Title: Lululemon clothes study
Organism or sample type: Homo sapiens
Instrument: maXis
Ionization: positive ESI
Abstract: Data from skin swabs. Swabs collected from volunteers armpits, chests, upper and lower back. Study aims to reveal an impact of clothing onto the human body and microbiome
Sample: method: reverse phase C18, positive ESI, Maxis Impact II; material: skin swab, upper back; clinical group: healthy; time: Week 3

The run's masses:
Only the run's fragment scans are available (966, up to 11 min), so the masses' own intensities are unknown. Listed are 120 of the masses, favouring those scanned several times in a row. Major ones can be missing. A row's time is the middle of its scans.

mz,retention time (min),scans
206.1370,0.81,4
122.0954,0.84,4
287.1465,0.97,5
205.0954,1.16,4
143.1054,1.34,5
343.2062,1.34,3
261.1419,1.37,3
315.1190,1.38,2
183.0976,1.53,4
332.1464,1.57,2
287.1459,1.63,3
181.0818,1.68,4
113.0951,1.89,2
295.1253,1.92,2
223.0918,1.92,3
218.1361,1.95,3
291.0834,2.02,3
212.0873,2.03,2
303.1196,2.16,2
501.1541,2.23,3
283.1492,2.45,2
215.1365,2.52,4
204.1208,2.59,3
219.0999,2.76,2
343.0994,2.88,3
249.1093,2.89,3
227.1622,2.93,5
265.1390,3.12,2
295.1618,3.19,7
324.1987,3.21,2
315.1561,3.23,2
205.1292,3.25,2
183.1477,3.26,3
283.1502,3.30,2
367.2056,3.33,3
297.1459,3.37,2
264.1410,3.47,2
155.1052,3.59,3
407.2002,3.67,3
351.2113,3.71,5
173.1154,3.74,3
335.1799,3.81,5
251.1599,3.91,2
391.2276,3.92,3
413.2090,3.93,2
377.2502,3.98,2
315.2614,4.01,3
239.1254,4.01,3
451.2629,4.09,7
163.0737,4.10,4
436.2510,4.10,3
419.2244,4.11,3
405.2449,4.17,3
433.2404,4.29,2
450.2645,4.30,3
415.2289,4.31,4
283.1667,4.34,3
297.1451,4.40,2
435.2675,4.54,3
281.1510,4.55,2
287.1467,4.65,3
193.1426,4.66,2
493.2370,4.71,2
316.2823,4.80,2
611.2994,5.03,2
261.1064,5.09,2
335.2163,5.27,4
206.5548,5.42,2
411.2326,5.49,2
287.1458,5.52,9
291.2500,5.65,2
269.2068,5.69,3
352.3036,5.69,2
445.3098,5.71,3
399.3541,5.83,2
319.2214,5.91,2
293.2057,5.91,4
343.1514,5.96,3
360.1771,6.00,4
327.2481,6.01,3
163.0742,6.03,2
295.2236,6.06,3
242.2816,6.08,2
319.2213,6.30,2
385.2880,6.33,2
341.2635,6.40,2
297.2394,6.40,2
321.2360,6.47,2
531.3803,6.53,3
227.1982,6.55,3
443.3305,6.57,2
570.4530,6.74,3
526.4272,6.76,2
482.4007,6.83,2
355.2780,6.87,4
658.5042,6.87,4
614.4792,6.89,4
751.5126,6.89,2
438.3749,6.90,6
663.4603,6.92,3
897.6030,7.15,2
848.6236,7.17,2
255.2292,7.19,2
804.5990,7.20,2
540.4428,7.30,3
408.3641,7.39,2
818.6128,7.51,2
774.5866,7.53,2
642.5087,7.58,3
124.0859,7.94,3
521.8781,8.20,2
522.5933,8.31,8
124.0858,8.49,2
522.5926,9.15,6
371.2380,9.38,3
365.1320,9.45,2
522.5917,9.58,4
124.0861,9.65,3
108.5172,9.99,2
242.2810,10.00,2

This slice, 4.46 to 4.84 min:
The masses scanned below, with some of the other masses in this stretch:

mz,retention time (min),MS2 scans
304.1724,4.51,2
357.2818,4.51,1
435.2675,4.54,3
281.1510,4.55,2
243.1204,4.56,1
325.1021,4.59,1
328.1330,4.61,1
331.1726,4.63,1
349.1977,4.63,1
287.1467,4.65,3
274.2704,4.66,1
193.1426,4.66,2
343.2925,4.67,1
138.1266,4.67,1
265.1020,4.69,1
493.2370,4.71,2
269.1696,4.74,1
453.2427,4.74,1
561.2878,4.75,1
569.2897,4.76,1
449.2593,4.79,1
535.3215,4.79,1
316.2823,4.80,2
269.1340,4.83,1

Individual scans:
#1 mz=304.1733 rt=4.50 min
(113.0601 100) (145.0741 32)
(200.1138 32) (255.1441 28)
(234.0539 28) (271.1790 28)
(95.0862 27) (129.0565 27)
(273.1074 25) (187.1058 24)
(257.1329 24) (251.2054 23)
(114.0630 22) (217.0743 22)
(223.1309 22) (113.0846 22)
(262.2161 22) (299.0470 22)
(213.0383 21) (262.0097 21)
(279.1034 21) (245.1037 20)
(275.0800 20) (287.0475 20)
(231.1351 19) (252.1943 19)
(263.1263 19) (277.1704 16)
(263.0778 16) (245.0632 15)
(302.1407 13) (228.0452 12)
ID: Ion formula probably C14H26NO6+. This scan alone may not settle the call.

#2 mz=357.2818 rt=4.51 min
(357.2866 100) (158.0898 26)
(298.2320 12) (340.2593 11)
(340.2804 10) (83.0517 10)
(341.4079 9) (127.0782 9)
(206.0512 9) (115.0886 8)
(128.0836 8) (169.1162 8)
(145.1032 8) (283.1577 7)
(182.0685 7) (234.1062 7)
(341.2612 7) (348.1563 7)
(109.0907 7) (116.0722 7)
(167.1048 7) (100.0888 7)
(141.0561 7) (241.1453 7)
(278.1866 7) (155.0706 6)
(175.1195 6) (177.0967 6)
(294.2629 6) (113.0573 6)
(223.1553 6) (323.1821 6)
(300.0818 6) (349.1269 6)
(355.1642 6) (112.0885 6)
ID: Ion formula probably C18H37N4O3+. This scan alone may not settle the call.

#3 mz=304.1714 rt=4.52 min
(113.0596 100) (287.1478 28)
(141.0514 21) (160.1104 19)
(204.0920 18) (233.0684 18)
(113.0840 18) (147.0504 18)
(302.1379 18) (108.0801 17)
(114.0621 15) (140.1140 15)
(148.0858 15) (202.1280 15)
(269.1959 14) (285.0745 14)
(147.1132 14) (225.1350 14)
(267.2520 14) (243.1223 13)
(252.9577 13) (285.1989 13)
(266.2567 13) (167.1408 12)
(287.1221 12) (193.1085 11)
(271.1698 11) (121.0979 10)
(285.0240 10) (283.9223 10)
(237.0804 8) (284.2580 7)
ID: Mass differences fit NH3 to 287.1478. Ion formula probably C14H26NO6+. This scan alone may not settle the call. Much of the strong signal is not assigned to this ion.

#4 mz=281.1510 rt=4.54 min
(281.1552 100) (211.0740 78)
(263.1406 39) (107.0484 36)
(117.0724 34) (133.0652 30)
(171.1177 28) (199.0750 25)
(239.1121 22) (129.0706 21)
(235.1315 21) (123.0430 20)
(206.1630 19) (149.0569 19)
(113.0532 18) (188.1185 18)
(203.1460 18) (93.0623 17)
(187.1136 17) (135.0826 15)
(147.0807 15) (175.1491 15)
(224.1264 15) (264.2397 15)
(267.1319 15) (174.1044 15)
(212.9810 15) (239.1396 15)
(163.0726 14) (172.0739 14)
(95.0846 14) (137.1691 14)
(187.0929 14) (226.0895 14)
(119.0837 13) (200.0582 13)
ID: Mass differences fit H2O to 263.1406, C2H2O to 239.1396. Ion formula probably C19H21O2+. This scan alone may not settle the call.

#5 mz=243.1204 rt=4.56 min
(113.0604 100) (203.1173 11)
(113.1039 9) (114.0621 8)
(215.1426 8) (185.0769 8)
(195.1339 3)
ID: Ion formula probably C12H19O5+. Another ion of the same compound would help confirm this.

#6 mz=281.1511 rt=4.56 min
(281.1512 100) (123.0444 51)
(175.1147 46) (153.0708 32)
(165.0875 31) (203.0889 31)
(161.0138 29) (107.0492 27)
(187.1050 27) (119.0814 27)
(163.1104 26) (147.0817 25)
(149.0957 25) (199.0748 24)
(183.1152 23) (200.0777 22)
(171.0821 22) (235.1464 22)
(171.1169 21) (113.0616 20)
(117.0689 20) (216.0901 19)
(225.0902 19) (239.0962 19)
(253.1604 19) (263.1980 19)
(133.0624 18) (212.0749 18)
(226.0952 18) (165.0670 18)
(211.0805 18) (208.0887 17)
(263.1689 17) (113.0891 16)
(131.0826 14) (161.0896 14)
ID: Mass differences fit CH2O2 to 235.1464, C4H8 to 225.0902. Ion formula probably C19H21O2+. This scan alone may not settle the call.

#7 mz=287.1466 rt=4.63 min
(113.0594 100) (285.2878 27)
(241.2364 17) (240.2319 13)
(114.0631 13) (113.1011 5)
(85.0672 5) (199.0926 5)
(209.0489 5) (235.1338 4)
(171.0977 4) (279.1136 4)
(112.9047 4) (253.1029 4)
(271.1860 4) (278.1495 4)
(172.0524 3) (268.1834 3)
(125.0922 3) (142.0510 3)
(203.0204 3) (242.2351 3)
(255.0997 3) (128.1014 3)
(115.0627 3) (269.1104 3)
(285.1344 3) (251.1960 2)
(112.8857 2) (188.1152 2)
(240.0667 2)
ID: Ion formula probably C14H23O6+.
Candidates for C14H22O6 [M+H]+, with the chance of each: C=C(C)C(=O)OCCOCCOCCOC(=O)C(=C)C (0.41) | 3-[2-(3-prop-2-enoyloxypropoxy)ethoxy]propyl prop-2-enoate, C=CC(=O)OCCCOCCOCCCOC(=O)C=C (0.04) | not listed (0.55)

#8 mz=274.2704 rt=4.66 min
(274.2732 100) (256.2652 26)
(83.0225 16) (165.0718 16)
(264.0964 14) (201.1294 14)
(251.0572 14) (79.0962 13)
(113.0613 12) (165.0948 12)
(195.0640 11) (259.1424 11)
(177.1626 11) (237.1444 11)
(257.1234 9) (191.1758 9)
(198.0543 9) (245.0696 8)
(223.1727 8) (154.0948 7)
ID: Ion formula probably C16H36NO2+. This scan alone may not settle the call. Much of the strong signal is not assigned to this ion.

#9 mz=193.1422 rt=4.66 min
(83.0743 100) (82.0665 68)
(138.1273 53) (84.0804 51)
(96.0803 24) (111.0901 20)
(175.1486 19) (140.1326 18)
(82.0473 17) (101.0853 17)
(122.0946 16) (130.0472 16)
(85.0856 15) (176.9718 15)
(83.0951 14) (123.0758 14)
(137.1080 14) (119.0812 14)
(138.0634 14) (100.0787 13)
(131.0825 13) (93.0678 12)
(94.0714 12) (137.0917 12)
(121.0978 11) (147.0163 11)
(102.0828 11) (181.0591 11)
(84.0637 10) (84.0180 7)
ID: Low-mass fragments fit 84.0804 C5H10N+, 82.0665 C5H8N+. Often a marker: 84.0804 (lysine or pipecolate immonium); isomers are possible.

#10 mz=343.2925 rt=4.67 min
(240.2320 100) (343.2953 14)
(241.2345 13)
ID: The ion is C19H39N2O3+. Likely class: Carboxylic acids and derivatives.

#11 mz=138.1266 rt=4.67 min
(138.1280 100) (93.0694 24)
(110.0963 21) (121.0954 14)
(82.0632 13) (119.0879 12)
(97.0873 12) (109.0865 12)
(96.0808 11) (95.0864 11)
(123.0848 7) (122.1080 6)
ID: C9H16N+; most likely C9H15N as [M+H]+. No structure assigned.
Candidates for C9H15N [M+H]+, with the chance of each: Triallylamine, C=CCN(CC=C)CC=C (0.44) | not listed (0.56)

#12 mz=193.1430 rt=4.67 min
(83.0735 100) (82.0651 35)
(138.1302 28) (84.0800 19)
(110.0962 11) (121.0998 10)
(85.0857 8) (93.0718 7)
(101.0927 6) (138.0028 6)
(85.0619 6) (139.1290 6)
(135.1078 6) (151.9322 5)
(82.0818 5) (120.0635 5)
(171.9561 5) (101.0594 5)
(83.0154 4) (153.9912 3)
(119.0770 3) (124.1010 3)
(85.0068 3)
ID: Low-mass fragments fit 84.0800 C5H10N+. Often a marker: 84.0800 (lysine or pipecolate immonium); isomers are possible.

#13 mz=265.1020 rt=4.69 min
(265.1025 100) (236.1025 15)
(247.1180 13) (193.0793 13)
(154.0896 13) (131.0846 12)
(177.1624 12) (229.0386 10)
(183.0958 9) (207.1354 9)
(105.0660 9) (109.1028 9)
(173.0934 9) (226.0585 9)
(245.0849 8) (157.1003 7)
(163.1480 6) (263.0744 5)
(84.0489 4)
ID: Ion formula probably C12H18NaO5+. Another ion of the same compound would help confirm this.

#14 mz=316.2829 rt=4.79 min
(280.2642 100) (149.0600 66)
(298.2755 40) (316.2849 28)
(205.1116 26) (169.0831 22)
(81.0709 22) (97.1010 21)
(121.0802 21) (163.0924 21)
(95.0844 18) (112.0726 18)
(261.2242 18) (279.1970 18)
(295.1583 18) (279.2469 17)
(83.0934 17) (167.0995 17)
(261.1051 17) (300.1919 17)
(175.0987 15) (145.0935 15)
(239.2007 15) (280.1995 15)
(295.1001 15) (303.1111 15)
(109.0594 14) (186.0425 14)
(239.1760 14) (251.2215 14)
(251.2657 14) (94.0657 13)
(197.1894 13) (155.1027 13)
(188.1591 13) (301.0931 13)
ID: Mass differences fit H2O to 298.2755, 2 H2O to 280.2642. Fragments: 298.2755 C18H36NO2+, 280.2642 C18H34NO+, 97.1010 C7H13+, 81.0709 C6H9+. Ion formula probably C18H38NO3+. Much of the strong signal is not assigned to this ion.

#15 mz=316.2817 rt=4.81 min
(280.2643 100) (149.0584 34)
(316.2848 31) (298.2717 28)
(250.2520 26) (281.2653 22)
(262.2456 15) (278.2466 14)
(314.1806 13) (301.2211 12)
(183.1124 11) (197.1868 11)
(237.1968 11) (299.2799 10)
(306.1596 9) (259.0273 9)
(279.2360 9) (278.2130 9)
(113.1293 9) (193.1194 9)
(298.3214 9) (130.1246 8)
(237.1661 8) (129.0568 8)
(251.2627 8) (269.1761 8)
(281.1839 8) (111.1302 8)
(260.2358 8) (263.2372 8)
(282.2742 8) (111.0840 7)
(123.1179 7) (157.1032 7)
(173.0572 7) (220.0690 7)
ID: Mass differences fit H2O to 298.2717. Ion formula probably C18H38NO3+.

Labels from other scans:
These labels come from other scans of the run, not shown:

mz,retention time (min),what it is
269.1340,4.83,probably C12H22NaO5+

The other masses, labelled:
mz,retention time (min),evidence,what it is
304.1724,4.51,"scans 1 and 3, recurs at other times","tentatively C14H26NO6+ (perhaps background, or a peak's tail)"
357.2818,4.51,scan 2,tentatively C18H37N4O3+
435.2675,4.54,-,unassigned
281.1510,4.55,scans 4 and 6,tentatively C19H21O2+
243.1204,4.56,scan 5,tentatively C12H19O5+
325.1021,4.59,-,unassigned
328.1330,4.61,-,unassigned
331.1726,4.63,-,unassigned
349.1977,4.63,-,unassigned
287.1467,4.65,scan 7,tentatively C14H23O6+
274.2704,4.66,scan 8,tentatively C16H36NO2+ (the spectrum may be mixed)
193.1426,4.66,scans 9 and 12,unassigned
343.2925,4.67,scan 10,C19H39N2O3+
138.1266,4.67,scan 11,probably C9H15N [M+H]+
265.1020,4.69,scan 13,tentatively C12H18NaO5+
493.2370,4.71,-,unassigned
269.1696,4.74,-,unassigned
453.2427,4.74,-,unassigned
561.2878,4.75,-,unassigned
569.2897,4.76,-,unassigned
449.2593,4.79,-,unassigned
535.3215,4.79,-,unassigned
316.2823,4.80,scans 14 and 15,tentatively C18H38NO3+ (the spectrum may be mixed)